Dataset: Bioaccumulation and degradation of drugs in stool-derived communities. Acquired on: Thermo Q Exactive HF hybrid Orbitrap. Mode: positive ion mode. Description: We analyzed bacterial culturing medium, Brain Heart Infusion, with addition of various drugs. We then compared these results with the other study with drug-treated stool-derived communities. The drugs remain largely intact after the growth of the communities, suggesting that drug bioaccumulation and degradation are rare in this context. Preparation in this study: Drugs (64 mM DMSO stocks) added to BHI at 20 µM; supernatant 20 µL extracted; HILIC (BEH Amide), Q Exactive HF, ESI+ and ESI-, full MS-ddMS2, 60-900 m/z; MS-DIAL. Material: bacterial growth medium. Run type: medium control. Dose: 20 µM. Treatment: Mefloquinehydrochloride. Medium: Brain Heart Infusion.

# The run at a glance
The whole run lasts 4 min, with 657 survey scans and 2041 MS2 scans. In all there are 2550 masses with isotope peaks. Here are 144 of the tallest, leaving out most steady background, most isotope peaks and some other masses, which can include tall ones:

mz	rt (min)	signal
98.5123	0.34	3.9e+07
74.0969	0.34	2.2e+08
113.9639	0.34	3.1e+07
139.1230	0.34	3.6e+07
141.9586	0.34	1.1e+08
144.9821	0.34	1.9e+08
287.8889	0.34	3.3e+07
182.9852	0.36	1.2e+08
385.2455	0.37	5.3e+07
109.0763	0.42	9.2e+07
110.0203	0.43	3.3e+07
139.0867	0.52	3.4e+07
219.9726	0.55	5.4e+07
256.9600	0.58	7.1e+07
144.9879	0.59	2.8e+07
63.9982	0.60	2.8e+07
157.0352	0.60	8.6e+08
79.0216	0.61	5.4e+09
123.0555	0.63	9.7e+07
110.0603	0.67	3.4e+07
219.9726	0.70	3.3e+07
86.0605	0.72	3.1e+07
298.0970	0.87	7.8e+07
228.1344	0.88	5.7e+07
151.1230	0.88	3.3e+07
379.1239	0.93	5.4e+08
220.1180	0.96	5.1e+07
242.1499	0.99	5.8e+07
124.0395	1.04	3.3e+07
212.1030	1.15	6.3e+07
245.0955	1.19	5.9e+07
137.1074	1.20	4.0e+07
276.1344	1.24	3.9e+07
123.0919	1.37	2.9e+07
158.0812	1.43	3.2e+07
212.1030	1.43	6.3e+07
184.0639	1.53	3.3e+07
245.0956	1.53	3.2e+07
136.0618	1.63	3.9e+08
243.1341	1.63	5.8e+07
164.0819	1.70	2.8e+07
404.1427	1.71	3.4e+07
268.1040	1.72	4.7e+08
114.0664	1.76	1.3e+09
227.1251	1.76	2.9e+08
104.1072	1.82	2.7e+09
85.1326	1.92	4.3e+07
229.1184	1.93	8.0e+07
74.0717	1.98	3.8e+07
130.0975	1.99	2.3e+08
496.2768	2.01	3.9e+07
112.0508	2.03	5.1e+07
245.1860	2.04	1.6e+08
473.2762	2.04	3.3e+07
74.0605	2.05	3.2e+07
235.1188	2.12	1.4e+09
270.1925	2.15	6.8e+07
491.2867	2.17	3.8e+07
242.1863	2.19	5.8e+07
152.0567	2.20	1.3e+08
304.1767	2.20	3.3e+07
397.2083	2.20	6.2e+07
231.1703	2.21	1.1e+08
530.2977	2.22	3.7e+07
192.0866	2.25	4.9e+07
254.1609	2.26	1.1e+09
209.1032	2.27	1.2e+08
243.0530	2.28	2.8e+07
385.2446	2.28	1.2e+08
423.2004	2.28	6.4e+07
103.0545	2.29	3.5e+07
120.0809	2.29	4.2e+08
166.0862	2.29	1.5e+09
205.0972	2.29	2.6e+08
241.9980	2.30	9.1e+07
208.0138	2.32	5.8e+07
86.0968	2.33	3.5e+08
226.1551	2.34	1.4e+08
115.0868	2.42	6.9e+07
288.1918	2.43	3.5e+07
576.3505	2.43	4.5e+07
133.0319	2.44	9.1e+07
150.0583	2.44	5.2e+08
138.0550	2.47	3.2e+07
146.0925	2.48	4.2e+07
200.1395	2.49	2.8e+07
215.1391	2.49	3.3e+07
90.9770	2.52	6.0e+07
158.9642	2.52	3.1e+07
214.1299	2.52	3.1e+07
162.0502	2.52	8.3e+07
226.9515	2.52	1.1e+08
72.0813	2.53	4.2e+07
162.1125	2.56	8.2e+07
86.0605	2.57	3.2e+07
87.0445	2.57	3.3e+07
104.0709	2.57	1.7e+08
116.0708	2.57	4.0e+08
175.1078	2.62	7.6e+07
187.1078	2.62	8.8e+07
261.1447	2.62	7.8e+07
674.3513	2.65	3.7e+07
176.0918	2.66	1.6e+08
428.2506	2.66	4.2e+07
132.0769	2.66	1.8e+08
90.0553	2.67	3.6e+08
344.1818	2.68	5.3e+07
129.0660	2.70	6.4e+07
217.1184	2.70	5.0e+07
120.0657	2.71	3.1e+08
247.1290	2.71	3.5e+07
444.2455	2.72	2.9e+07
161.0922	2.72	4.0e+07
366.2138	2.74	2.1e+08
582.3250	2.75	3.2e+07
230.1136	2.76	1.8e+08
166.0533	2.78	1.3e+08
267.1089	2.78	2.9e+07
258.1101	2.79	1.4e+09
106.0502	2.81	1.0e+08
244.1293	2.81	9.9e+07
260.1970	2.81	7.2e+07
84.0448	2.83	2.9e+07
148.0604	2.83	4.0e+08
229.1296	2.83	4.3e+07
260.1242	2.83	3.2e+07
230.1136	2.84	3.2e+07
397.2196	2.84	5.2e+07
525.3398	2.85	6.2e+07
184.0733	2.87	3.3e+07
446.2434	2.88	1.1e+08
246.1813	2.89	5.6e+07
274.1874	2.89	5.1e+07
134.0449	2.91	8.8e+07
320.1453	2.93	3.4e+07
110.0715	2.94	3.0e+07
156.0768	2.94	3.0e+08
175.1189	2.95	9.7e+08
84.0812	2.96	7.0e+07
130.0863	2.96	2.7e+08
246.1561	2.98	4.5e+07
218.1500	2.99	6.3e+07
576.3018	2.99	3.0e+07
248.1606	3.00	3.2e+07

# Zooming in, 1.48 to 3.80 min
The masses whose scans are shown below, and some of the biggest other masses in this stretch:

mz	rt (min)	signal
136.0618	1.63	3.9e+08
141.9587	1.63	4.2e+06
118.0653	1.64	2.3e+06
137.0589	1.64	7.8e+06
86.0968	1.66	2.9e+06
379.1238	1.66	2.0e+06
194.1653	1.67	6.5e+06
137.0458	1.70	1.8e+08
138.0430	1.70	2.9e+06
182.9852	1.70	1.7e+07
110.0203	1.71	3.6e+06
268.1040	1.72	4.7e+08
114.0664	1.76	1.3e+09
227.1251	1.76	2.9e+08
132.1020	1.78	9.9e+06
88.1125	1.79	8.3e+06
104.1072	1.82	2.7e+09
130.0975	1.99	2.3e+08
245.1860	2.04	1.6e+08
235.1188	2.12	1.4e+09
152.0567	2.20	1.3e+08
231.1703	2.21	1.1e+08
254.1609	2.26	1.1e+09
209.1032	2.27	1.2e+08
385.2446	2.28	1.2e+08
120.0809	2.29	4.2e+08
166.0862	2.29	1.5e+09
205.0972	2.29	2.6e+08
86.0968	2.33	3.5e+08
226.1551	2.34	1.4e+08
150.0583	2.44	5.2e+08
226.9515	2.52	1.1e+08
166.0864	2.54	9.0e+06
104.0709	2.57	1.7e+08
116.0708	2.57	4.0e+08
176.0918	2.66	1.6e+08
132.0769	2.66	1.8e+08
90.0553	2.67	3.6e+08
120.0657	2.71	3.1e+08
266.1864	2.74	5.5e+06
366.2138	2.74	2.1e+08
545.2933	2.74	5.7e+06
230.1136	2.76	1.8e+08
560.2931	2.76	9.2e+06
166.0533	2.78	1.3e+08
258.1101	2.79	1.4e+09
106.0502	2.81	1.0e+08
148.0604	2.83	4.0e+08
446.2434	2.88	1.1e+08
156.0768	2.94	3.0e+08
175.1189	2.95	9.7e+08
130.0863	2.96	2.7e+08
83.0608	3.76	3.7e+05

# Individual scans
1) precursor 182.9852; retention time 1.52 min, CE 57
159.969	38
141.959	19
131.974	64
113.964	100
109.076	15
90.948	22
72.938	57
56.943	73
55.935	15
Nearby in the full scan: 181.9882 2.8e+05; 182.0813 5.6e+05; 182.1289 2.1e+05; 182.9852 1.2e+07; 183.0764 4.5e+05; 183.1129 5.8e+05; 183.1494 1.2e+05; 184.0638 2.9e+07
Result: Reads as inorganic or metal-containing ion. Confidence 0.80.

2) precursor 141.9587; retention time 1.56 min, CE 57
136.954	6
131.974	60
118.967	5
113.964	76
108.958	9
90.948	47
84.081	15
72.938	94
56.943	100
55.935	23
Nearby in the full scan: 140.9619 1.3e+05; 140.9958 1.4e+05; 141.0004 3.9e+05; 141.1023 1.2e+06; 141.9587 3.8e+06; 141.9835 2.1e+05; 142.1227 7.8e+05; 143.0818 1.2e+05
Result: Reads as inorganic or metal-containing ion. Confidence 0.80.

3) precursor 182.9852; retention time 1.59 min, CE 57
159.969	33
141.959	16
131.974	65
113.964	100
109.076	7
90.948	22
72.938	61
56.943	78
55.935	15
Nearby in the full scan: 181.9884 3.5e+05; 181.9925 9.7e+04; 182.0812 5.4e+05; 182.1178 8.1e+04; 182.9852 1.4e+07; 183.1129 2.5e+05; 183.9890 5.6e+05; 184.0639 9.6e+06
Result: Reads as inorganic or metal-containing ion. Confidence 0.80.

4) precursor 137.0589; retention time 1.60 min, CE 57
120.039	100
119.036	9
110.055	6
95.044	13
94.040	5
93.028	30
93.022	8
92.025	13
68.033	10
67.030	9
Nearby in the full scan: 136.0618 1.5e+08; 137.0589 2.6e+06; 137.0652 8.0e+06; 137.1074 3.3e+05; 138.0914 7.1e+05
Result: Low-mass fragments fit 94.040 C4H4N3+, 92.025 C4H2N3+, 67.030 C3H3N2+. The spectrum may be mixed.

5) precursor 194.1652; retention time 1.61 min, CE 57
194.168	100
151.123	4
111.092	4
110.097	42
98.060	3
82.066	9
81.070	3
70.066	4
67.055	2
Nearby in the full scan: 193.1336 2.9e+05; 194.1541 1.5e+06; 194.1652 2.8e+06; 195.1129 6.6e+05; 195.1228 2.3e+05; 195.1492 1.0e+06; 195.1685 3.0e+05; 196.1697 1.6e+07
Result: Ranked ion formulas (unconfirmed): C11H20N3+ 0.84. If right, neutral C11H19N3, [M+H]+. If C11H20N3+: peaks explained: 151.123 C9H15N2+, 111.092 C6H11N2+, 110.097 C7H12N+, 82.066 C5H8N+, 81.070 C6H9+, 70.066 C4H8N+, 67.055 C5H7+.

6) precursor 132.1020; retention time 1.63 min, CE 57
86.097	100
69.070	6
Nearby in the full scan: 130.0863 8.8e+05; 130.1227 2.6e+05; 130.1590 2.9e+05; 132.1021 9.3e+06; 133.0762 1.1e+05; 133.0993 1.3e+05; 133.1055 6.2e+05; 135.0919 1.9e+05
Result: C6H14NO2+; most likely C6H13NO2 as [M+H]+. No structure assigned. Confidence 0.81. Class: Carboxylic acids and derivatives.
Peak assignments:
m/z 69.070 C5H9+ (CH5NO2 lost)
m/z 86.097 C5H12N+ (CH2O2 lost)

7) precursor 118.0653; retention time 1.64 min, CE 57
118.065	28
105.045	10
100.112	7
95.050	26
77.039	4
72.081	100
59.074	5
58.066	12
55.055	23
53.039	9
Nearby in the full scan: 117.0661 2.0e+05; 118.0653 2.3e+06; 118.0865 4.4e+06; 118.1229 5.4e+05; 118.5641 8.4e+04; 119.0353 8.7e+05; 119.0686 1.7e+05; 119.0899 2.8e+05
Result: Ion formula C8H8N+; adduct and structure open. Possibly formed in the source. Much of the strong signal is not assigned to this ion. The spectrum may be mixed.

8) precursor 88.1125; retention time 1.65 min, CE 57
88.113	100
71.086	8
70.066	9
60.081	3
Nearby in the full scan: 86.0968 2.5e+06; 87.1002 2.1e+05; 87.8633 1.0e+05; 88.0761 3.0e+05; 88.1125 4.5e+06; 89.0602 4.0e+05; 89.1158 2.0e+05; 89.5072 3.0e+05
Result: Ion formula C5H14N+; adduct and structure open. Confidence 0.93. Class: Organonitrogen compounds.
Structure candidates for C5H13N [M+H]+, most likely first:
Isoamylamine, CC(C)CCN 0.37
2-Methylbutylamine, CCC(C)CN 0.20
Pentylamine, CCCCCN 0.14
none of these 0.29
Peak assignments:
m/z 60.081 C3H10N+ (C2H4 lost)
m/z 71.086 C5H11+ (NH3 lost)
m/z 88.113 precursor

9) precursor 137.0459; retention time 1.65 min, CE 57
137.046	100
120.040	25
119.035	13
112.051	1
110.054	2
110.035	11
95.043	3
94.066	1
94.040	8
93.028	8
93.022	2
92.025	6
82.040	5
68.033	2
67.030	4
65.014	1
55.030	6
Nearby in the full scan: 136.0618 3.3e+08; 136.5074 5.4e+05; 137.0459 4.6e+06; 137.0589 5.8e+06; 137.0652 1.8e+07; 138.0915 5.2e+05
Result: C5H5N4O+; most likely C5H4N4O as [M+H]+. No structure assigned. Confidence 1.00. The spectrum may be mixed.
Structure candidates for C5H4N4O [M+H]+, most likely first:
Hypoxanthine, Oc1ncnc2nc[nH]c12 0.38
2-Hydroxypurine, O=c1ncc2[nH]cnc2[nH]1 0.07
Allopurinol, Oc1ncnc2n[nH]cc12 0.05
1,3-dihydroimidazo[4,5-b]pyrazin-2-one, O=c1[nH]c2nccnc2[nH]1 0.04
none of these 0.46
Peak assignments:
m/z 55.030 C2H3N2+ (C3H2N2O lost)
m/z 65.014 C3HN2+ (C2H4N2O lost)
m/z 67.030 C3H3N2+ (C2H2N2O lost)
m/z 82.040 C3H4N3+ (C2HNO lost)
m/z 92.025 C4H2N3+ (CH3NO lost)
m/z 94.040 C4H4N3+ (HNCO lost)
m/z 110.035 C4H4N3O+ (HCN lost)
m/z 119.035 C5H3N4+ (H2O lost)
m/z 137.046 precursor

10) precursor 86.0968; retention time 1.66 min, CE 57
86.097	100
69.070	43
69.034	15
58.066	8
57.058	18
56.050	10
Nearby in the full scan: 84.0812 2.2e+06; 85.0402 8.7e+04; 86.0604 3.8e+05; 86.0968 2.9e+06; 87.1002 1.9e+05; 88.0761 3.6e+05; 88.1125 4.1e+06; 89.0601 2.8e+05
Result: Tentative composition C5H12N+. Confidence 0.88.
Structure candidates for C5H11N [M+H]+, most likely first:
pent-1-en-2-amine, C=C(N)CCC 0.13
Piperidine, C1CCNCC1 0.09
3-methylbutan-2-imine, CC(=N)C(C)C 0.08
3-methylbut-1-en-1-amine, CC(C)C=CN 0.06
Cyclopentylamine, NC1CCCC1 0.03
none of these 0.61
Peak assignments:
m/z 56.050 C3H6N+ (C2H6 lost)
m/z 58.066 C3H8N+ (C2H4 lost)
m/z 69.070 C5H9+ (NH3 lost)
m/z 86.097 precursor

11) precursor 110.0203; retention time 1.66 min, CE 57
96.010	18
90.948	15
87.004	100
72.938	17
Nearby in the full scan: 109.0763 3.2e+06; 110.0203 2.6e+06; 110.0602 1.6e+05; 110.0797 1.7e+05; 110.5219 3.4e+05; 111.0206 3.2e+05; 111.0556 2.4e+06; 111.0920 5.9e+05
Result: Reads as inorganic or metal-containing ion. This scan alone may not settle the call. Confidence 0.90.

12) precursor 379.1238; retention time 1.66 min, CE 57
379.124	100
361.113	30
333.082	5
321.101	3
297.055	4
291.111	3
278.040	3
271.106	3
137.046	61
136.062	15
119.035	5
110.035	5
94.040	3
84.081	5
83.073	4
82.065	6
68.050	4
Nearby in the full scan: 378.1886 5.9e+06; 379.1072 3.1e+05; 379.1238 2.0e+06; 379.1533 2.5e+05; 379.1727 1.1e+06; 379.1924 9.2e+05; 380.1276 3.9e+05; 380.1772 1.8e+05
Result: Tentatively mefloquine, OC(c1cc(C(F)(F)F)nc2c(C(F)(F)F)cccc12)C1CCCCN1 (C17H16F6N2O, [M+H]+). Confidence 0.56. Class: Quinolines and derivatives. The spectrum may be mixed.
Structure candidates for C17H16F6N2O [M+H]+, most likely first:
mefloquine, OC(c1cc(C(F)(F)F)nc2c(C(F)(F)F)cccc12)C1CCCCN1 0.56
none of these 0.44
Peak assignments:
m/z 68.050 C4H6N+
m/z 82.065 C5H8N+
m/z 84.081 C5H10N+
m/z 271.106 C13H14F3N2O+
m/z 278.040 C12H6F6N+
m/z 291.111 C16H14F3N2+
m/z 333.082 C15H11F6N2+ (C2H6O lost)
m/z 379.124 precursor

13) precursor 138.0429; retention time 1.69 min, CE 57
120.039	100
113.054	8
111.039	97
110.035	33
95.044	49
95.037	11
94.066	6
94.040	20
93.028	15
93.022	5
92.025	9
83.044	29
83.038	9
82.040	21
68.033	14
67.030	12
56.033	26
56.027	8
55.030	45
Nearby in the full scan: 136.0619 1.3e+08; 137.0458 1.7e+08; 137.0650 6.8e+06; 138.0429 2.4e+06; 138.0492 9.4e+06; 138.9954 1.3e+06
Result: Low-mass fragments fit 110.035 C4H4N3O+, 94.040 C4H4N3+, 92.025 C4H2N3+, 82.040 C3H4N3+, 55.030 C2H3N2+. The spectrum may be mixed.

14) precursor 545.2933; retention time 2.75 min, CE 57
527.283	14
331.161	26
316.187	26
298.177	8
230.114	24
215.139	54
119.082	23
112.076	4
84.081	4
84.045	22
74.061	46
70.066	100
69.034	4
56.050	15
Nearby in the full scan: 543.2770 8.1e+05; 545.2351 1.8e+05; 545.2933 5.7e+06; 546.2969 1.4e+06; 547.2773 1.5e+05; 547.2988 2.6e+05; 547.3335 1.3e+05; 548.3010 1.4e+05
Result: C23H41N6O9+; most likely C23H40N6O9 as [M+H]+. No structure assigned. Confidence 0.96.
Peak assignments:
m/z 56.050 C3H6N+
m/z 69.034 C4H5O+
m/z 70.066 C4H8N+
m/z 74.061 C3H8NO+
m/z 84.045 C4H6NO+
m/z 84.081 C5H10N+
m/z 112.076 C6H10NO+
m/z 119.082 C4H11N2O2+
m/z 215.139 C10H19N2O3+
m/z 230.114 C9H16N3O4+
m/z 298.177 C14H24N3O4+
m/z 316.187 C14H26N3O5+
m/z 331.161 C13H23N4O6+
m/z 527.283 C23H39N6O8+ (H2O lost)

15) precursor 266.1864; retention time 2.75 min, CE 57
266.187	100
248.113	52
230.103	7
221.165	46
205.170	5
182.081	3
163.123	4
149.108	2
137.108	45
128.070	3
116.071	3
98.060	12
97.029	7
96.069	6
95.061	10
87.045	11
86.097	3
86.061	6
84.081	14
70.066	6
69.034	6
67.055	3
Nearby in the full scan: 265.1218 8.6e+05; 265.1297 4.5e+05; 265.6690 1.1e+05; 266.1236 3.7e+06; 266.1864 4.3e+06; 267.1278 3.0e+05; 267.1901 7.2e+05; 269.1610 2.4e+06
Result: Mass differences fit CH3NO to 221.165. Low-mass fragments fit 163.123 C10H15N2+, 137.108 C8H13N2+, 116.071 C5H10NO2+, 98.060 C5H8NO+, 97.029 C5H5O2+, 95.061 C5H7N2+, 87.045 C4H7O2+, 86.097 C5H12N+, 86.061 C4H8NO+, 84.081 C5H10N+, 70.066 C4H8N+, 69.034 C4H5O+, 67.055 C5H7+.

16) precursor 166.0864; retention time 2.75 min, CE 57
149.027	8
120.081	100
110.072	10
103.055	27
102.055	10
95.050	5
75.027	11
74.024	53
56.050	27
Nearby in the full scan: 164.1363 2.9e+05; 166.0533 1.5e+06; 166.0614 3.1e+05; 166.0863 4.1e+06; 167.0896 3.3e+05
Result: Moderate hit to Phenylalanine, NC(Cc1ccccc1)C(=O)O; C9H11NO2 as [M+H]+. The formula is firmer than the structure. (Organic acids and derivatives > Carboxylic acids and derivatives).
Peak assignments:
m/z 95.050 C6H7O+ (C3H5NO lost)
m/z 103.055 C8H7+ (CH5NO2 lost)
m/z 120.081 C8H10N+ (CH2O2 lost)

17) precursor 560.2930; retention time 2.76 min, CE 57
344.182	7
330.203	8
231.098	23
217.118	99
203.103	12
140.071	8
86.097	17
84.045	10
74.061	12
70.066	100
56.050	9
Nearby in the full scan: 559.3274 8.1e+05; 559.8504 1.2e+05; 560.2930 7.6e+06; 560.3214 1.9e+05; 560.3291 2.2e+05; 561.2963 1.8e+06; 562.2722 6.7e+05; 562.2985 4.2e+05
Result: C24H42N5O10+; most likely C24H41N5O10 as [M+H]+. No structure assigned. Confidence 1.00. Class: Polypeptides.
Structure candidates for C24H41N5O10 [M+H]+, most likely first:
CCC(C)C(NC(=O)C(CCC(=O)O)NC(=O)C(N)C(C)O)C(=O)N1CCCC1C(=O)NC(C(=O)O)C(C)O (in silico) 0.20
none of these 0.80
Peak assignments:
m/z 56.050 C3H6N+
m/z 70.066 C4H8N+
m/z 74.061 C3H8NO+
m/z 84.045 C4H6NO+
m/z 86.097 C5H12N+
m/z 140.071 C7H10NO2+
m/z 203.103 C8H15N2O4+
m/z 217.118 C9H17N2O4+
m/z 231.098 C9H15N2O5+
m/z 330.203 C15H28N3O5+
m/z 344.182 C15H26N3O6+

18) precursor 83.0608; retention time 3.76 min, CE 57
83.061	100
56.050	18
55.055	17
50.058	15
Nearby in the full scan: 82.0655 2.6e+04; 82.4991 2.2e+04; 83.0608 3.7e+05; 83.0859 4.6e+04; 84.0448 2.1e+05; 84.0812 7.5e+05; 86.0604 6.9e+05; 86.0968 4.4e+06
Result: Tentative composition C4H7N2+.

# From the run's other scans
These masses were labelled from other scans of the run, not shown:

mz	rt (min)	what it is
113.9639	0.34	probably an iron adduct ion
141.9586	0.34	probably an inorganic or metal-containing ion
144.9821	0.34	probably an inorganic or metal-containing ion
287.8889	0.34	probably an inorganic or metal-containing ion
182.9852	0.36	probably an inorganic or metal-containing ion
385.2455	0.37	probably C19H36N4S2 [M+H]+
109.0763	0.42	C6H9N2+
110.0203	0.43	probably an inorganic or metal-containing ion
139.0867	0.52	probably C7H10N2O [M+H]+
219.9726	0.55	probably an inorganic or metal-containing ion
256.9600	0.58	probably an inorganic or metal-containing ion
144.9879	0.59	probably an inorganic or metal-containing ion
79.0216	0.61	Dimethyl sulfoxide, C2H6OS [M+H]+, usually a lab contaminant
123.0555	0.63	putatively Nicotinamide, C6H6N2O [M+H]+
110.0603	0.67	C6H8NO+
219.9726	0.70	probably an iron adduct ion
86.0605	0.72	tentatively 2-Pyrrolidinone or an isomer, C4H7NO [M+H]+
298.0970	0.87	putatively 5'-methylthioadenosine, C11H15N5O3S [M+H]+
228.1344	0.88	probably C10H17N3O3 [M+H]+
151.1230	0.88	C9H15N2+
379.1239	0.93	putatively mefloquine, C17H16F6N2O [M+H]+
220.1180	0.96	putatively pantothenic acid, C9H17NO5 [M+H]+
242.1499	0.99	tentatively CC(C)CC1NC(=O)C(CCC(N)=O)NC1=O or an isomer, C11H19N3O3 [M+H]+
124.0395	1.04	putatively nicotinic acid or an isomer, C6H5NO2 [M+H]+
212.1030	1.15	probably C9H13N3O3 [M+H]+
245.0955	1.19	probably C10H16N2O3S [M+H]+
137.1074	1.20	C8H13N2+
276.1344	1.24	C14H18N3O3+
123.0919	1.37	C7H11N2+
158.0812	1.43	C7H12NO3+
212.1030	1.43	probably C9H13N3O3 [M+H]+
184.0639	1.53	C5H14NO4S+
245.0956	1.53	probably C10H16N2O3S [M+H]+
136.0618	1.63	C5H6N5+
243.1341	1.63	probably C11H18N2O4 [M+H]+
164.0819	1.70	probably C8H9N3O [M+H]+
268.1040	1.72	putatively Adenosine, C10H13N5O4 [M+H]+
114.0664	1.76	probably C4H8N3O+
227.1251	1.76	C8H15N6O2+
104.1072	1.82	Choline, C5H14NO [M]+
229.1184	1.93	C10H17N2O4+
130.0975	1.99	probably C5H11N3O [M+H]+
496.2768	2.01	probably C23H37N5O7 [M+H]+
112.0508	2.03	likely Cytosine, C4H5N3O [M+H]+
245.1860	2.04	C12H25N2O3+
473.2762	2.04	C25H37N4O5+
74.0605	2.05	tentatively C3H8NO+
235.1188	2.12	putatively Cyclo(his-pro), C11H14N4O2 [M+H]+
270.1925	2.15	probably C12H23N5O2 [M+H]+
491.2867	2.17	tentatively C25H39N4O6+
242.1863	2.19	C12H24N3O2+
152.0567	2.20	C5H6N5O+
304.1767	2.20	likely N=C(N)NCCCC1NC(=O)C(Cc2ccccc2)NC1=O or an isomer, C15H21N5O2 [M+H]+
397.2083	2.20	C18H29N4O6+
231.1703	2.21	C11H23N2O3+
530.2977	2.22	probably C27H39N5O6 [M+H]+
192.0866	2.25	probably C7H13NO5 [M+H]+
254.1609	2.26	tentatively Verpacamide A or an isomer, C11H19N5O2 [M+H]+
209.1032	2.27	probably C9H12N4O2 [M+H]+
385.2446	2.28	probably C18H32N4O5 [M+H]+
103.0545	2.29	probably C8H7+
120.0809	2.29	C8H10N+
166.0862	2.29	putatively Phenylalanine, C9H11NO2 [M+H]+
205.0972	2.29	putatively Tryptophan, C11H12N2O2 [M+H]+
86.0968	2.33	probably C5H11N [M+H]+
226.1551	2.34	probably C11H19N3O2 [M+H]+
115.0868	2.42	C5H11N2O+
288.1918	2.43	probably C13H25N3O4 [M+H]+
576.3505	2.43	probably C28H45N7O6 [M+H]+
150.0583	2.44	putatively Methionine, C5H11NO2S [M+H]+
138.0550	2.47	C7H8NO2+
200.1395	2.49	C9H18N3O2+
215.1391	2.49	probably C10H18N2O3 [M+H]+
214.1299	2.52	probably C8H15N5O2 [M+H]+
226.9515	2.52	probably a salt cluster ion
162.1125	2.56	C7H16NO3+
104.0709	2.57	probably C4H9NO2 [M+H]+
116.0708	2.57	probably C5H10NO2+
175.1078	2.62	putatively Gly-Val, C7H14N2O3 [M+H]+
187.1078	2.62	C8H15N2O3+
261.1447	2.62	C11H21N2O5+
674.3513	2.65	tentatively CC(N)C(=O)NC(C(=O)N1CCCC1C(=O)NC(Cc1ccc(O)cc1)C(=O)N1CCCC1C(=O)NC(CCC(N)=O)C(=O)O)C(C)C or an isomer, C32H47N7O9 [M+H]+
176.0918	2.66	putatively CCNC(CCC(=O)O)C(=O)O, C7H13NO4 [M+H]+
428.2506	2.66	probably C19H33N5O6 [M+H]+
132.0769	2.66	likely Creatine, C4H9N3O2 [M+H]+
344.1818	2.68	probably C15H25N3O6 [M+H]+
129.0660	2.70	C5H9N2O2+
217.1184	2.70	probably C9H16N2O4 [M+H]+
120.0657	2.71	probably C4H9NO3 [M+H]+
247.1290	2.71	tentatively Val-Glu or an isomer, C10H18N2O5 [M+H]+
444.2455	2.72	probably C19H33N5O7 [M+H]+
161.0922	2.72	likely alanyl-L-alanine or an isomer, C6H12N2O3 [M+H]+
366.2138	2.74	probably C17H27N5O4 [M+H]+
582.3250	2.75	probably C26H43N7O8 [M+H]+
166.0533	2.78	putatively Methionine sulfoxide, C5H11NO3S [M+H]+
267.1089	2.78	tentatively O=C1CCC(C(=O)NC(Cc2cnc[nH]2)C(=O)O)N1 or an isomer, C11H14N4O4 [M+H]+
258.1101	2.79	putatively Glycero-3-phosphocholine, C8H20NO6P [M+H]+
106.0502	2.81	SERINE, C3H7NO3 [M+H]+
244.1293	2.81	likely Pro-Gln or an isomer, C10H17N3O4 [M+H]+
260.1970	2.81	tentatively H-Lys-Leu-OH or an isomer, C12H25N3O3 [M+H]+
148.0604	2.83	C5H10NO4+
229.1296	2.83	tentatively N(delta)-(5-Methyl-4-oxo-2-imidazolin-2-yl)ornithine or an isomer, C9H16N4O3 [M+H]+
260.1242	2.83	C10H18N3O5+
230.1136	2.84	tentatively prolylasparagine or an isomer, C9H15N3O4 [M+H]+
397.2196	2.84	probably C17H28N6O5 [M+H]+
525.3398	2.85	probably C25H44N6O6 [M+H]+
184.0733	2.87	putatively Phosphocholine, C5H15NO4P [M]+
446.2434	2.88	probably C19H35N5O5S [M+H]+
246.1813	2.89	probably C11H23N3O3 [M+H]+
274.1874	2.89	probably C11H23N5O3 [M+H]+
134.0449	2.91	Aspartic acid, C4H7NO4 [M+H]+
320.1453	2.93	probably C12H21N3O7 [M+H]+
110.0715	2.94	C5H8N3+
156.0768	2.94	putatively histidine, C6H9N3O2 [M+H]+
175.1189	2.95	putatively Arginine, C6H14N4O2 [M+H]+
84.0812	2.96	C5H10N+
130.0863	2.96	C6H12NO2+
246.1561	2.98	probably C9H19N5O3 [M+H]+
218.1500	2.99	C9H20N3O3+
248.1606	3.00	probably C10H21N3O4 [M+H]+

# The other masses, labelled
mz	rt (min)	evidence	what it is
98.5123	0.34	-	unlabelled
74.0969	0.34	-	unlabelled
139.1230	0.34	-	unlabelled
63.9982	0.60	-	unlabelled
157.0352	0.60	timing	probably [2M+H]+ of the molecule that gives 79.0216 (Dimethyl sulfoxide), usually a lab contaminant
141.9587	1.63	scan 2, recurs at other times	probably an inorganic or metal-containing ion (perhaps background, or a peak's tail)
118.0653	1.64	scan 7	probably C8H8N+ (the spectrum may be mixed)
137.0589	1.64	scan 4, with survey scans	probably an isotope peak of 136.0618
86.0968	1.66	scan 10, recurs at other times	tentatively C5H12N+ (perhaps background, or a peak's tail)
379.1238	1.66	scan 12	tentatively mefloquine, C17H16F6N2O [M+H]+ (the spectrum may be mixed)
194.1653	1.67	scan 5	unlabelled
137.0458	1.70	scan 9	probably C5H4N4O [M+H]+ (the spectrum may be mixed)
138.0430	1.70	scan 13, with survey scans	probably an isotope peak of 137.0458
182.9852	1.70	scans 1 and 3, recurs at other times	probably an inorganic or metal-containing ion (perhaps background, or a peak's tail)
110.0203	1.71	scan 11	probably an inorganic or metal-containing ion
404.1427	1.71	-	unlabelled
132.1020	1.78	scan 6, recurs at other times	probably C6H13NO2 [M+H]+ (perhaps background, or a peak's tail)
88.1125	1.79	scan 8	C5H14N+
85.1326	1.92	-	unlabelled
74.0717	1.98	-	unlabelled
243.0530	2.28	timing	probably [M+K]+ of the molecule that gives 205.0972 (putatively Tryptophan)
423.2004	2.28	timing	probably [M+K]+ of the molecule that gives 385.2446 (C18H32N4O5)
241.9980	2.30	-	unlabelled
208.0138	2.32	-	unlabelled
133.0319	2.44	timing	probably [M+H-NH3]+ of the molecule that gives 150.0583 (putatively Methionine)
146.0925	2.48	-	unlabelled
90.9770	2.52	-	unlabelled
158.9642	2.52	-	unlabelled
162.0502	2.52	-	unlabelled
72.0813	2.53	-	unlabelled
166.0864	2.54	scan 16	tentatively Phenylalanine or an isomer, C9H11NO2 [M+H]+
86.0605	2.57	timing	probably [M+H-H2O]+ of the molecule that gives 104.0709 (C4H9NO2)
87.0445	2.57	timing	probably [M+H-NH3]+ of the molecule that gives 104.0709 (C4H9NO2)
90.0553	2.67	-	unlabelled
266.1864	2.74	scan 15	unlabelled
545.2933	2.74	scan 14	probably C23H40N6O9 [M+H]+
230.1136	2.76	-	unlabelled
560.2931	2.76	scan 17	probably C24H41N5O10 [M+H]+
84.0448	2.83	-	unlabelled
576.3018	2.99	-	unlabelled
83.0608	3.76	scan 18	tentatively C4H7N2+

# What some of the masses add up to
- At 0.61 min, 2 masses probably come from one molecule, Dimethyl sulfoxide (C2H6OS), usually a lab contaminant: 79.0216 [M+H]+ and 157.0352 [2M+H]+.
- At 2.28 min, 2 masses probably come from one molecule, C18H32N4O5: 385.2446 [M+H]+ and 423.2004 [M+K]+.
- At 2.29 min, 2 masses probably come from one molecule, putatively Tryptophan (C11H12N2O2): 205.0972 [M+H]+ and 243.0530 [M+K]+.
- At 2.44 min, 2 masses probably come from one molecule, putatively Methionine (C5H11NO2S): 150.0583 [M+H]+ and 133.0319 [M+H-NH3]+.
- At 2.57 min, 3 masses probably come from one molecule, C4H9NO2: 104.0709 [M+H]+, 86.0605 [M+H-H2O]+ and 87.0445 [M+H-NH3]+.